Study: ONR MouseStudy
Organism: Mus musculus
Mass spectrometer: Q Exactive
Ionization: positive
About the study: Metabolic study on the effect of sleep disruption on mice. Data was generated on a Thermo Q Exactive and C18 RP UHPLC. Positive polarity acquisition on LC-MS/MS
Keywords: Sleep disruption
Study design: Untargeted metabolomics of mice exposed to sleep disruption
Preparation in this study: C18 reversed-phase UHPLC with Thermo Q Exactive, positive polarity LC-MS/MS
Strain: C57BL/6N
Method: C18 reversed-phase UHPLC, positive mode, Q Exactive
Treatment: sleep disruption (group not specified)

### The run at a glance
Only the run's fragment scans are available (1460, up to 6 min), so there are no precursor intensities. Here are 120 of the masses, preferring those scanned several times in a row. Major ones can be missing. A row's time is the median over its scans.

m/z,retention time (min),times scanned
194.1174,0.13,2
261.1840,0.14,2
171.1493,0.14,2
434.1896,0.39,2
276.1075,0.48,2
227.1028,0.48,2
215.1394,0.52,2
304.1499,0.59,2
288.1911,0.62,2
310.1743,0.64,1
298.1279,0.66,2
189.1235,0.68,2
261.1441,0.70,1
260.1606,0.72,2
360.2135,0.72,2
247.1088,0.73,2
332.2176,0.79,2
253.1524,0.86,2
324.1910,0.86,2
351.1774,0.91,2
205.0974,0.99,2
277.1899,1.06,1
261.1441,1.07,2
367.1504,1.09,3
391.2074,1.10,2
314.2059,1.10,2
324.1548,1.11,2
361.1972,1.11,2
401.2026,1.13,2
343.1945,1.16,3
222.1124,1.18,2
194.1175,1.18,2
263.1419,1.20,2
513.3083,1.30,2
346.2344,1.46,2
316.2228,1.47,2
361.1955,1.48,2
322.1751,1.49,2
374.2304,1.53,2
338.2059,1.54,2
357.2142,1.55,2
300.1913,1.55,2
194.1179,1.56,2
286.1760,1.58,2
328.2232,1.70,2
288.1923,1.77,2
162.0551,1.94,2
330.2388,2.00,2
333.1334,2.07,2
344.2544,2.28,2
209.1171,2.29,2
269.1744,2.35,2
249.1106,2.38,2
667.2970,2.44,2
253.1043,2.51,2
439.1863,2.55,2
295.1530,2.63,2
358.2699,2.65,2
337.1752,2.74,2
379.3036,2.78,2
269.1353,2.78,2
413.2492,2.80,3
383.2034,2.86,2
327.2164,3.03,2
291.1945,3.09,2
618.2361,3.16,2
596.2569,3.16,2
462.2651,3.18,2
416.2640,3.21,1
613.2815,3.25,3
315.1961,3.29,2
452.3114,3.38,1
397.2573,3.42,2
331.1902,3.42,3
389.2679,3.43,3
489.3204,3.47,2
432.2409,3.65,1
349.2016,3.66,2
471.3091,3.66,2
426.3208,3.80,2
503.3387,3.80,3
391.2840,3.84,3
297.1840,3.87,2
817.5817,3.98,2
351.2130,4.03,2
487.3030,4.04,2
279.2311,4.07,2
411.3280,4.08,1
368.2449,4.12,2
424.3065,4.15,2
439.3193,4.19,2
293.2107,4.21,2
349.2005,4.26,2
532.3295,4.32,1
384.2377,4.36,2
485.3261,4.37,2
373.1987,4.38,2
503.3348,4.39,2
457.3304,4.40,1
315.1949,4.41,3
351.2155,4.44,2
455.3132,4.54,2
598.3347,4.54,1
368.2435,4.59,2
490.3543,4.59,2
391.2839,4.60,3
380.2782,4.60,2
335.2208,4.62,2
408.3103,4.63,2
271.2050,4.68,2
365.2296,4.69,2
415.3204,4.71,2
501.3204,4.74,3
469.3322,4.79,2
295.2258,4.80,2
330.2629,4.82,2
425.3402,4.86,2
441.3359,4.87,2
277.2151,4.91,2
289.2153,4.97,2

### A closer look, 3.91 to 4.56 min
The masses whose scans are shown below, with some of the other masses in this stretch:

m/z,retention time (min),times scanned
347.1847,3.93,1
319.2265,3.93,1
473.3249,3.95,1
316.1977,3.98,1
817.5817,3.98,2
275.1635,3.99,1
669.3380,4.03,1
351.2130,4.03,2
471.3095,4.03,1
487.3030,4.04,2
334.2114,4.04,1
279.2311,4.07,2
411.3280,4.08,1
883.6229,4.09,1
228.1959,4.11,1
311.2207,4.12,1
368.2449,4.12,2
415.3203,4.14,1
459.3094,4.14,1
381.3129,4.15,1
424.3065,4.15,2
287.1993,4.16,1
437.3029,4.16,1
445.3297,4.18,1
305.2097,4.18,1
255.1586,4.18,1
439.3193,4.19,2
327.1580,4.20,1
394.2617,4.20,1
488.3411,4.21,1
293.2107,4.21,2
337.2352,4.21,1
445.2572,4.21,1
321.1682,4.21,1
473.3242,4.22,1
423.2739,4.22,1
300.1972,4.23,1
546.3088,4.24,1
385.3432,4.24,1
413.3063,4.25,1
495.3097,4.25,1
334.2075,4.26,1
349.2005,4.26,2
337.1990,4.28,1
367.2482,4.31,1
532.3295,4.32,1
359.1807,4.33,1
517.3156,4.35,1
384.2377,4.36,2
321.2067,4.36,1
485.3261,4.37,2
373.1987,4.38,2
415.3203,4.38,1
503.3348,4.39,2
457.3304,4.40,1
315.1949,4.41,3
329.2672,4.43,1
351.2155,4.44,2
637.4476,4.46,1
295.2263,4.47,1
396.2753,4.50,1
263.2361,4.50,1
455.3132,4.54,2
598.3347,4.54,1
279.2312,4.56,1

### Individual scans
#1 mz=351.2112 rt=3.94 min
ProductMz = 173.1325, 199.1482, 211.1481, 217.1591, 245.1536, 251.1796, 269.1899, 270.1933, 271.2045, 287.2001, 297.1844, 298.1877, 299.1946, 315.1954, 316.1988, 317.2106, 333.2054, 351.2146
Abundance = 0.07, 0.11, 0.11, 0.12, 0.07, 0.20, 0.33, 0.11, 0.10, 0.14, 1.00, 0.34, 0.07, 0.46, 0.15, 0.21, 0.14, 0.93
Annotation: By mass alone: 173.1325 C13H17+. No formula scored well. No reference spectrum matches.

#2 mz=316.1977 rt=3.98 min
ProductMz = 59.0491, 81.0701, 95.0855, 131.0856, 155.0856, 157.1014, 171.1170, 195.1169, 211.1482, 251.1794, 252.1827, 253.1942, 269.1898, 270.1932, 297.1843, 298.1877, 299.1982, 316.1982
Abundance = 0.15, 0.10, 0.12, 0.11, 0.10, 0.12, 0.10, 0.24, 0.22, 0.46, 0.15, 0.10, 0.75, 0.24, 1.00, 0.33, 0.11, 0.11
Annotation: Tentative composition C20H27O3+. The selected precursor is its M+1 isotope peak. Confidence 0.78.

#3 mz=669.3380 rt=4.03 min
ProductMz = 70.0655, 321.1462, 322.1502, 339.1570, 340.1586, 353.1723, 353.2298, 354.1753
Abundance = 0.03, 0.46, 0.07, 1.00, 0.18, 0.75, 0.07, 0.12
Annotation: Ion C39H50NaO8+, likely [M+Na]+ of C39H50O8; structure open. Confidence 0.87.
Fragment ions: 321.1462 C19H22NaO3+; 353.1723 C20H26NaO4+; 353.2298 C18H34NaO5+

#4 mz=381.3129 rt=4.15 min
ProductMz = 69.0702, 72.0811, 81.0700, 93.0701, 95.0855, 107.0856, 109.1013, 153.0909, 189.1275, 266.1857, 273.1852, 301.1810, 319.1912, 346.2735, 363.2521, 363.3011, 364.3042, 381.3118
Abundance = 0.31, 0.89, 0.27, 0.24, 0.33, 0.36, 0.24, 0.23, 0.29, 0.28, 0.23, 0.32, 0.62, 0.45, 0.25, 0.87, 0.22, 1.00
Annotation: Ion C22H41N2O3+, likely [M+H]+ of C22H40N2O3; structure open. A better scan would help confirm this. Confidence 0.81.
Fragment ions: 69.0702 C5H9+; 72.0811 C4H10N+; 81.0700 C6H9+; 93.0701 C7H9+; 95.0855 C7H11+; 107.0856 C8H11+; 109.1013 C8H13+; 153.0909 C9H13O2+; 189.1275 C13H17O+; 346.2735 C22H36NO2+ loss of H2O + NH3; 363.3011 C22H39N2O2+ loss of H2O; 381.3118 C22H41N2O3+ (precursor)

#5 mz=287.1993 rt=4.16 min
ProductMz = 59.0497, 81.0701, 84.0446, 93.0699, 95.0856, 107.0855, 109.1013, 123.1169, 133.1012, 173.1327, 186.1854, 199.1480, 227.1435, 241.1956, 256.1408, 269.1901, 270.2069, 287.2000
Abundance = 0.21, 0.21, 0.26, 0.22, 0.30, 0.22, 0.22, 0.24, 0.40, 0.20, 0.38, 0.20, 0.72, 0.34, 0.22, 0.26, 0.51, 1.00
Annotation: Tentative composition C19H27O2+. Confidence 0.73.
Fragment ions: 59.0497 C3H7O+; 81.0701 C6H9+; 93.0699 C7H9+; 95.0856 C7H11+; 107.0855 C8H11+; 109.1013 C8H13+; 123.1169 C9H15+; 173.1327 C13H17+; 199.1480 C15H19+ loss of C4H8O2; 227.1435 C16H19O+ loss of C3H8O; 241.1956 C18H25+ loss of CH2O2; 269.1901 C19H25O+ loss of H2O; 287.2000 C19H27O2+ (precursor)
Candidates for C19H26O2 [M+H]+, with the chance of each: CC(C=CC1=CCCCC1(C)C)=CC=CC(C)=CC(=O)O (6%); CC(C=CC=CC=CC1=C(C)CCCC1(C)C)=CC(=O)O (5%); CC(C=CC1=C(C)CCCC1C)=CC=CC(C)=CC(=O)O (4%); none of these (85%)

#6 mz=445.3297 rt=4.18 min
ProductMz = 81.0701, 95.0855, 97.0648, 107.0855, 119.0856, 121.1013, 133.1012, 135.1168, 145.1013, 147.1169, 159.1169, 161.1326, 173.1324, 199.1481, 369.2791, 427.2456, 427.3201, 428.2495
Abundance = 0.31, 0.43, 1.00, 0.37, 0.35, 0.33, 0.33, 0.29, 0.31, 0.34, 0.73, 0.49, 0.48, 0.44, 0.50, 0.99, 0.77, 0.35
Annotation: Ion C28H45O4+, likely [M+H]+ of C28H44O4; structure open. Confidence 0.75.
Fragment ions: 81.0701 C6H9+; 95.0855 C7H11+; 97.0648 C6H9O+; 107.0855 C8H11+; 119.0856 C9H11+; 135.1168 C10H15+; 145.1013 C11H13+; 147.1169 C11H15+; 159.1169 C12H15+; 161.1326 C12H17+; 173.1324 C13H17+; 199.1481 C15H19+; 369.2791 C25H37O2+ loss of C3H8O2; 427.3201 C28H43O3+ loss of H2O

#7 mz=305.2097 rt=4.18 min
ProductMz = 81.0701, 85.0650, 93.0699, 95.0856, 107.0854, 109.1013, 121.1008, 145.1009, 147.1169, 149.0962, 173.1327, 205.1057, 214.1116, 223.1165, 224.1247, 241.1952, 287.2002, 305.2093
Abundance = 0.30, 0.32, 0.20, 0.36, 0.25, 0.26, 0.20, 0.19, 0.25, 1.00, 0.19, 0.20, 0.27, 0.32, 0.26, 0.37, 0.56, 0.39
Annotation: Tentative composition C19H29O3+. Confidence 0.84.
Fragment ions: 81.0701 C6H9+; 85.0650 C5H9O+; 93.0699 C7H9+; 95.0856 C7H11+; 107.0854 C8H11+; 109.1013 C8H13+; 145.1009 C11H13+; 147.1169 C11H15+; 149.0962 C10H13O+; 173.1327 C13H17+; 241.1952 C18H25+ loss of CH2O2 + H2O; 287.2002 C19H27O2+ loss of H2O; 305.2093 C19H29O3+ (precursor)

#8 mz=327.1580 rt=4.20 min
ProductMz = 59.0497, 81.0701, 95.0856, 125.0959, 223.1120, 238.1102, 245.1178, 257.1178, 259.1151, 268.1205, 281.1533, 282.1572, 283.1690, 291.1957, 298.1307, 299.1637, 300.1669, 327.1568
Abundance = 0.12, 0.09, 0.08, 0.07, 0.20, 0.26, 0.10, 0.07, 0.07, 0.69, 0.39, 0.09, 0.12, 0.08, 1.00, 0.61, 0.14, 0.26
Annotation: Tentative composition C20H23O4+. A better scan would help confirm this. Some main peaks are unassigned, so the spectrum may be mixed.

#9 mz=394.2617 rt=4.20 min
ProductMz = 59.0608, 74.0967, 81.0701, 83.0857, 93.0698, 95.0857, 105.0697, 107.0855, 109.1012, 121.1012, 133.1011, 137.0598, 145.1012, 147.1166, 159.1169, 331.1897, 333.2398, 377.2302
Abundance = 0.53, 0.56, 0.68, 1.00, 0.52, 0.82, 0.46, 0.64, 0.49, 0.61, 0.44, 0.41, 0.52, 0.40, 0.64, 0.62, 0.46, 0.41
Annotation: By mass alone: 159.1169 C12H15+, 147.1166 C11H15+, 145.1012 C11H13+, 109.1012 C8H13+, 107.0855 C8H11+, 105.0697 C8H9+, 95.0857 C7H11+, 93.0698 C7H9+, 83.0857 C6H11+, 81.0701 C6H9+, 74.0967 C4H12N+, 59.0608 C2H7N2+. Ranked ion formulas (unconfirmed): C19H40NO5S+, score 0.32. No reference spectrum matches.

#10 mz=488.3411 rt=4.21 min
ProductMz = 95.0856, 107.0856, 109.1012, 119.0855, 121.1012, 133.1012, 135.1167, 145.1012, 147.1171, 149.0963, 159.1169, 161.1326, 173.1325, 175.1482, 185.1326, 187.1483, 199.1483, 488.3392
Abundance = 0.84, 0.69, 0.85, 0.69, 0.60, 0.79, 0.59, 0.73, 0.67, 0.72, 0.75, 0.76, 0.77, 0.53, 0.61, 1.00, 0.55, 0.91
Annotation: By mass alone: 173.1325 C13H17+, 161.1326 C12H17+, 159.1169 C12H15+, 147.1171 C11H15+, 145.1012 C11H13+, 135.1167 C10H15+, 119.0855 C9H11+, 109.1012 C8H13+, 107.0856 C8H11+, 95.0856 C7H11+. Ranked ion formulas (unconfirmed): C26H50NO5S+, score 0.25. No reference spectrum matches.

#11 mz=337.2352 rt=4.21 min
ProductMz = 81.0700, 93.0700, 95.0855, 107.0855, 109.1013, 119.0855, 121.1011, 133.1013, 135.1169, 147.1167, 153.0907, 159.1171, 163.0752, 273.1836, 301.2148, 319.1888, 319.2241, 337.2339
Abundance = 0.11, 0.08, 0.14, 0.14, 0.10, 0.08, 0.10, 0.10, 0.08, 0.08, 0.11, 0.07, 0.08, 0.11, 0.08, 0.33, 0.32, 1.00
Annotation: Losses from the precursor: H2O to 319.2241, 2 H2O to 301.2148. By mass alone: 147.1167 C11H15+, 135.1169 C10H15+, 119.0855 C9H11+, 109.1013 C8H13+, 107.0855 C8H11+, 95.0855 C7H11+, 93.0700 C7H9+, 81.0700 C6H9+. No formula scored well. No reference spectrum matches.

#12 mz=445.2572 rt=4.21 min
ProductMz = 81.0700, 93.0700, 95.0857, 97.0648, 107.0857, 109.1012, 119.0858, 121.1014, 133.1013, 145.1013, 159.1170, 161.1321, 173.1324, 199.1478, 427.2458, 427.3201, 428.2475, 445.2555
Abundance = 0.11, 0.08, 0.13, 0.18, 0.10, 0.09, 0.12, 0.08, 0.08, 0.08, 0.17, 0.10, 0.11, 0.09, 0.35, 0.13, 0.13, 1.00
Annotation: Ion C24H38NaO6+, likely [M+Na]+ of C24H38O6; structure open. Confidence 0.74.
Fragment ions: 81.0700 C6H9+; 93.0700 C7H9+; 95.0857 C7H11+; 97.0648 C6H9O+; 107.0857 C8H11+; 109.1012 C8H13+; 119.0858 C9H11+; 145.1013 C11H13+; 159.1170 C12H15+; 161.1321 C12H17+; 173.1324 C13H17+; 199.1478 C15H19+; 427.2458 C24H36NaO5+ loss of H2O; 445.2555 C24H38NaO6+ (precursor)

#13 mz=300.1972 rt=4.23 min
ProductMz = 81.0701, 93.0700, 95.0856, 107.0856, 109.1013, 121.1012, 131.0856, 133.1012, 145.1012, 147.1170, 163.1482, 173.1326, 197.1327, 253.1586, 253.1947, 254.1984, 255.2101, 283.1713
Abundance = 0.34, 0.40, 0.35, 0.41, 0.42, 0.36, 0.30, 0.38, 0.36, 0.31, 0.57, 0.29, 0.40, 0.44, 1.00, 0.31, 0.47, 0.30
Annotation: Losses from the precursor: NH3 to 283.1713. By mass alone: 173.1326 C13H17+, 163.1482 C12H19+, 147.1170 C11H15+, 145.1012 C11H13+, 131.0856 C10H11+, 109.1013 C8H13+, 107.0856 C8H11+, 95.0856 C7H11+, 93.0700 C7H9+, 81.0701 C6H9+. No formula scored well. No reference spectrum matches.

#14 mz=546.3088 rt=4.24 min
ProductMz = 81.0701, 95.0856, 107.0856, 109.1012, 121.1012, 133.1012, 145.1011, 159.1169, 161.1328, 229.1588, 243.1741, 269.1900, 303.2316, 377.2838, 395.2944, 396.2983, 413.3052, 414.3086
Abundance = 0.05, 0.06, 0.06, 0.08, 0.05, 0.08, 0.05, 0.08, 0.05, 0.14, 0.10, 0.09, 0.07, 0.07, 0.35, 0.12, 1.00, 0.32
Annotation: Tentative composition C27H48NO8S+.

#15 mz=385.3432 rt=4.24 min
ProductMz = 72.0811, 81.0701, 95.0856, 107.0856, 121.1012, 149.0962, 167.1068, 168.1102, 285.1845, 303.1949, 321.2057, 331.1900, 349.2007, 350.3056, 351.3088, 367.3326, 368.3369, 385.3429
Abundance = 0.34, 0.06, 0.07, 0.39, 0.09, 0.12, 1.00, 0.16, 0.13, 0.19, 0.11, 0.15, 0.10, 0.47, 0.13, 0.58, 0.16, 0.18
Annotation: Tentative composition C22H45N2O3+. This ion alone may not settle the call. Confidence 0.86.
Fragment ions: 72.0811 C4H10N+; 81.0701 C6H9+; 95.0856 C7H11+; 107.0856 C8H11+; 149.0962 C10H13O+; 167.1068 C10H15O2+; 350.3056 C22H40NO2+ loss of H2O + NH3; 367.3326 C22H43N2O2+ loss of H2O; 385.3429 C22H45N2O3+ (precursor)

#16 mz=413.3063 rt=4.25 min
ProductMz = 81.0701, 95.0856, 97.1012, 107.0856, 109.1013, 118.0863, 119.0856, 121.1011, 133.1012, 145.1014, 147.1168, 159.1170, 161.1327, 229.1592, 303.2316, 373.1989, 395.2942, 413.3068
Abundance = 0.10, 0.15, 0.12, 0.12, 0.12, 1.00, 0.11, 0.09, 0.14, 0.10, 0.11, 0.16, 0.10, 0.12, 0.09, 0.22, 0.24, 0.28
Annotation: Composition C27H41O3+; not identified further. Confidence 0.92.
Fragment ions: 81.0701 C6H9+; 95.0856 C7H11+; 97.1012 C7H13+; 107.0856 C8H11+; 109.1013 C8H13+; 119.0856 C9H11+; 145.1014 C11H13+; 147.1168 C11H15+; 159.1170 C12H15+; 161.1327 C12H17+; 229.1592 C16H21O+; 303.2316 C20H31O2+; 395.2942 C27H39O2+ loss of H2O; 413.3068 C27H41O3+ (precursor)
Candidates for C27H40O3 [M+H]+, with the chance of each: Calcipotriol, C=C1C(=CC=C2CCCC3(C)C2CCC3C(C)C=CC(O)C2CC2)CC(O)CC1O (10%); none of these (90%)

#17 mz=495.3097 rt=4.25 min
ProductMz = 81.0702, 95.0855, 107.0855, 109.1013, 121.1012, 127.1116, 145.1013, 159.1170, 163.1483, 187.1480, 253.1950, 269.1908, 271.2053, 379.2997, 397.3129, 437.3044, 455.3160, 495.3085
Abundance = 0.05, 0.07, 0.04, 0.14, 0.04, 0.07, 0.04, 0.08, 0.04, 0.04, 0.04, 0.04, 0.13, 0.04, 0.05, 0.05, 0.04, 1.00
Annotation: Tentative composition C29H44NaO5+. Confidence 0.74.
Fragment ions: 81.0702 C6H9+; 95.0855 C7H11+; 107.0855 C8H11+; 109.1013 C8H13+; 127.1116 C8H15O+; 145.1013 C11H13+; 159.1170 C12H15+; 163.1483 C12H19+; 187.1480 C14H19+; 253.1950 C19H25+; 269.1908 C19H25O+; 271.2053 C19H27O+; 495.3085 C29H44NaO5+ (precursor)

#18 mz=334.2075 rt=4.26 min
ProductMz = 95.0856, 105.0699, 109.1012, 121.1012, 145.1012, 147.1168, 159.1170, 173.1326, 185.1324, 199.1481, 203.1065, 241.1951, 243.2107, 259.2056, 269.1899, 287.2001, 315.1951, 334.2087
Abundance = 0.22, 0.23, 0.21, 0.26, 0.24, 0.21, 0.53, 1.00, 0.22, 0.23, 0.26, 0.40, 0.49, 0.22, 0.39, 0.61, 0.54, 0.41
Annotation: Tentative composition C20H29O4+. The selected precursor is its M+1 isotope peak. Confidence 0.64.

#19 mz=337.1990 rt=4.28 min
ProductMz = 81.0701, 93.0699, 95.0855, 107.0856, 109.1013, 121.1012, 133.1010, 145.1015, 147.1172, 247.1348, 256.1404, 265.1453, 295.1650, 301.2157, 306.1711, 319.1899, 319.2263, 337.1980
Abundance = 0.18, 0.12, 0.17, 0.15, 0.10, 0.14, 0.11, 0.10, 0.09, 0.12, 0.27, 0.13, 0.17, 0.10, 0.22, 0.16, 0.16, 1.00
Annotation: Losses from the precursor: H2O to 319.1899. By mass alone: 147.1172 C11H15+, 145.1015 C11H13+, 109.1013 C8H13+, 107.0856 C8H11+, 95.0855 C7H11+, 93.0699 C7H9+, 81.0701 C6H9+. No formula scored well. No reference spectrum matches.

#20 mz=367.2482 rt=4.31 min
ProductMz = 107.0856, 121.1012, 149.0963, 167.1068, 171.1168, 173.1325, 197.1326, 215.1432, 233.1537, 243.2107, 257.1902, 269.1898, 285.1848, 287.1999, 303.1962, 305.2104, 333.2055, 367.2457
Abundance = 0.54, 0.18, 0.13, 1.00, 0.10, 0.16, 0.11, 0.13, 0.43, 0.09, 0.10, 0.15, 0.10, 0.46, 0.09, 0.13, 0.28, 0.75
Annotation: Tentative composition C21H35O5+. A better scan would help confirm this. Confidence 0.83.
Fragment ions: 107.0856 C8H11+; 149.0963 C10H13O+; 167.1068 C10H15O2+; 171.1168 C13H15+; 173.1325 C13H17+; 197.1326 C15H17+; 233.1537 C15H21O2+; 243.2107 C18H27+; 257.1902 C18H25O+; 269.1898 C19H25O+; 285.1848 C19H25O2+; 287.1999 C19H27O2+; 303.1962 C19H27O3+; 305.2104 C19H29O3+ loss of C2H6O2; 333.2055 C20H29O4+; 367.2457 C21H35O5+ (precursor)
Candidates for C21H34O5 [M+H]+, with the chance of each: Cortolone, CC12CCC(O)CC1CCC1C2C(=O)CC2(C)C1CCC2(O)C(O)CO (18%); none of these (82%)

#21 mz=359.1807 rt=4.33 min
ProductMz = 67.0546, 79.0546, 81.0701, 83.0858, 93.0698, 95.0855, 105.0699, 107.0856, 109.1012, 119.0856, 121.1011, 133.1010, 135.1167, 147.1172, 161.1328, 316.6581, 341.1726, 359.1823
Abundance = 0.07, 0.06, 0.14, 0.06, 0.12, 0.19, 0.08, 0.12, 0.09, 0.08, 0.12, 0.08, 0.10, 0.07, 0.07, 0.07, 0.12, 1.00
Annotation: Tentative composition C19H28NaO5+. Confidence 0.54.
Fragment ions: 67.0546 C5H7+; 79.0546 C6H7+; 81.0701 C6H9+; 83.0858 C6H11+; 93.0698 C7H9+; 95.0855 C7H11+; 105.0699 C8H9+; 107.0856 C8H11+; 109.1012 C8H13+; 119.0856 C9H11+; 135.1167 C10H15+; 147.1172 C11H15+; 161.1328 C12H17+; 341.1726 C19H26NaO4+ loss of H2O; 359.1823 C19H28NaO5+ (precursor)

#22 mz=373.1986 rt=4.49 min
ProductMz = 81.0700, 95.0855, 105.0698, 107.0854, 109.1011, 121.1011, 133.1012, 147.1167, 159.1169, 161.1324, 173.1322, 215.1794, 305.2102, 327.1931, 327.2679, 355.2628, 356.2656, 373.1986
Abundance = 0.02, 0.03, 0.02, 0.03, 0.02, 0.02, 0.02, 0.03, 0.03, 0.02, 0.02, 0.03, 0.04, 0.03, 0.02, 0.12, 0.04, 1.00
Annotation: Tentative composition C20H30NaO5+. Confidence 0.57.
Fragment ions: 81.0700 C6H9+; 95.0855 C7H11+; 105.0698 C8H9+; 107.0854 C8H11+; 109.1011 C8H13+; 147.1167 C11H15+; 159.1169 C12H15+; 161.1324 C12H17+; 173.1322 C13H17+; 215.1794 C16H23+; 327.1931 C19H28NaO3+ loss of CH2O2; 373.1986 C20H30NaO5+ (precursor)

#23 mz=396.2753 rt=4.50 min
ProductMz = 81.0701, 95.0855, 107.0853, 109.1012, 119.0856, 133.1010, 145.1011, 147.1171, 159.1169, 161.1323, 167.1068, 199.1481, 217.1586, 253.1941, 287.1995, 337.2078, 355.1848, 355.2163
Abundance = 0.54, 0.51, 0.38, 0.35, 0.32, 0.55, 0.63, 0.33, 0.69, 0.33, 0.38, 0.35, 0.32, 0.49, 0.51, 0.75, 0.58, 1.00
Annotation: Composition C22H38NO5+; not identified further. Confidence 0.98.
Fragment ions: 81.0701 C6H9+; 95.0855 C7H11+; 107.0853 C8H11+; 109.1012 C8H13+; 119.0856 C9H11+; 145.1011 C11H13+; 147.1171 C11H15+; 159.1169 C12H15+; 161.1323 C12H17+; 167.1068 C10H15O2+; 199.1481 C15H19+; 217.1586 C15H21O+; 253.1941 C19H25+; 287.1995 C19H27O2+

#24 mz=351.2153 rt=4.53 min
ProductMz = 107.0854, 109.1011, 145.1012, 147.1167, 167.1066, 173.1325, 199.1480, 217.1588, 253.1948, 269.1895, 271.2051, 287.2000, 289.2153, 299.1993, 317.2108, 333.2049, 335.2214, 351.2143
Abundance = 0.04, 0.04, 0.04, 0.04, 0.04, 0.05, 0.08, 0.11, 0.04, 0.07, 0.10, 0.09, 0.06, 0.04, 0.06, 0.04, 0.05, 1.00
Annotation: Composition C20H31O5+; not identified further. Confidence 0.99.
Fragment ions: 107.0854 C8H11+; 109.1011 C8H13+; 145.1012 C11H13+; 147.1167 C11H15+; 167.1066 C10H15O2+; 173.1325 C13H17+; 199.1480 C15H19+; 217.1588 C15H21O+; 253.1948 C19H25+; 269.1895 C19H25O+; 271.2051 C19H27O+ loss of CH4O4; 287.2000 C19H27O2+ loss of CH2O2 + H2O; 289.2153 C19H29O2+ loss of CH2O3; 333.2049 C20H29O4+ loss of H2O; 351.2143 C20H31O5+ (precursor)

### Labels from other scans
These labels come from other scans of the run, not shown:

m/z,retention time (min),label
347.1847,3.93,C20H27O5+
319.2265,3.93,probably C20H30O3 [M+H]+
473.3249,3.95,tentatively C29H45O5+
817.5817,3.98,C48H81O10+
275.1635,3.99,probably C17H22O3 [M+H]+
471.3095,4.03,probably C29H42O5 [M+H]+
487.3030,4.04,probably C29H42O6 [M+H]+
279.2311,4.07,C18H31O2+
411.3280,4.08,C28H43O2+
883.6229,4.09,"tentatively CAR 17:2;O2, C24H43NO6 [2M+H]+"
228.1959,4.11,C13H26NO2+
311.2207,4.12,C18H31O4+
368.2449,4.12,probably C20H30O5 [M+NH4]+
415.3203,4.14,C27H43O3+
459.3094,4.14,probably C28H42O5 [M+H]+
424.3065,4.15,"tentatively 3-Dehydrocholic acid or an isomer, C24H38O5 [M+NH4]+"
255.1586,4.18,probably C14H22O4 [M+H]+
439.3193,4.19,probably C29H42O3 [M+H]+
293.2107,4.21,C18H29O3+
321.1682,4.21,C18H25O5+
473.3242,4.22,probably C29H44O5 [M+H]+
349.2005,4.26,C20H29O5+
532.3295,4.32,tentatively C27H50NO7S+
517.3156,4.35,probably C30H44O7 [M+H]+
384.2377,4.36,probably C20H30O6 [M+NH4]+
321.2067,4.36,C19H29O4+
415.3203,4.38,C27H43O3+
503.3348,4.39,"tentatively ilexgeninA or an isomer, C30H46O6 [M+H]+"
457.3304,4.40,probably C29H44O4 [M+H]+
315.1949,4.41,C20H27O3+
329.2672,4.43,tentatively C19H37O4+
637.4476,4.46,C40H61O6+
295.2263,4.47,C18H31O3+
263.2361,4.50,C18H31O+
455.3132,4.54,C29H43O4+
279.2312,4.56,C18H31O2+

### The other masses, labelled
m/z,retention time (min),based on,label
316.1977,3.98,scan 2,perhaps an isotope peak of C20H27O3+
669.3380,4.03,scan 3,probably C39H50O8 [M+Na]+
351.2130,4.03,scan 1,unlabelled
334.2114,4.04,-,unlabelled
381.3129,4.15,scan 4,probably C22H40N2O3 [M+H]+
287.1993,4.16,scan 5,tentatively C19H27O2+
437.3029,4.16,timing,probably [M+H-2H2O]+ of the molecule that gives 473.3242 (C29H44O5)
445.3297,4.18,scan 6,probably C28H44O4 [M+H]+
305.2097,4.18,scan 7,tentatively C19H29O3+
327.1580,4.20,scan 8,tentatively C20H23O4+ (the spectrum may be mixed)
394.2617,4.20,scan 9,unlabelled
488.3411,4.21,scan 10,unlabelled
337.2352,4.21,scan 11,unlabelled
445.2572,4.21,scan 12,probably C24H38O6 [M+Na]+
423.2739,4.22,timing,probably [M+H]+ of the molecule that gives 445.2572 (C24H38O6)
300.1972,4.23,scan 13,unlabelled
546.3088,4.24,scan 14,tentatively C27H48NO8S+
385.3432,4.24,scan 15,tentatively C22H45N2O3+
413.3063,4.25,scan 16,C27H41O3+
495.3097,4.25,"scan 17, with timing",probably [M+Na]+ of the molecule that gives 473.3242 (C29H44O5)
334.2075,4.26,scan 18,perhaps an isotope peak of C20H29O4+
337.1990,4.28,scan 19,unlabelled
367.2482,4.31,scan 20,tentatively C21H35O5+
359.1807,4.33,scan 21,tentatively C19H28NaO5+
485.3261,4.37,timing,probably [M+H-H2O]+ of the molecule that gives 503.3348 (tentatively ilexgeninA or an isomer)
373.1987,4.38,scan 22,tentatively C20H30NaO5+
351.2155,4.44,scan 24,C20H31O5+
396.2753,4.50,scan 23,C22H38NO5+
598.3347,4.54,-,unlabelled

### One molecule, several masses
- At 4.21 min, 2 masses probably come from one molecule, C24H38O6: 445.2572 [M+Na]+ and 423.2739 [M+H]+.
- At 4.22 min, 3 masses probably come from one molecule, C29H44O5: 473.3242 [M+H]+, 495.3097 [M+Na]+ and 437.3029 [M+H-2H2O]+.
- At 4.39 min, 2 masses probably come from one molecule, tentatively ilexgeninA or an isomer (C30H46O6): 503.3348 [M+H]+ and 485.3261 [M+H-H2O]+.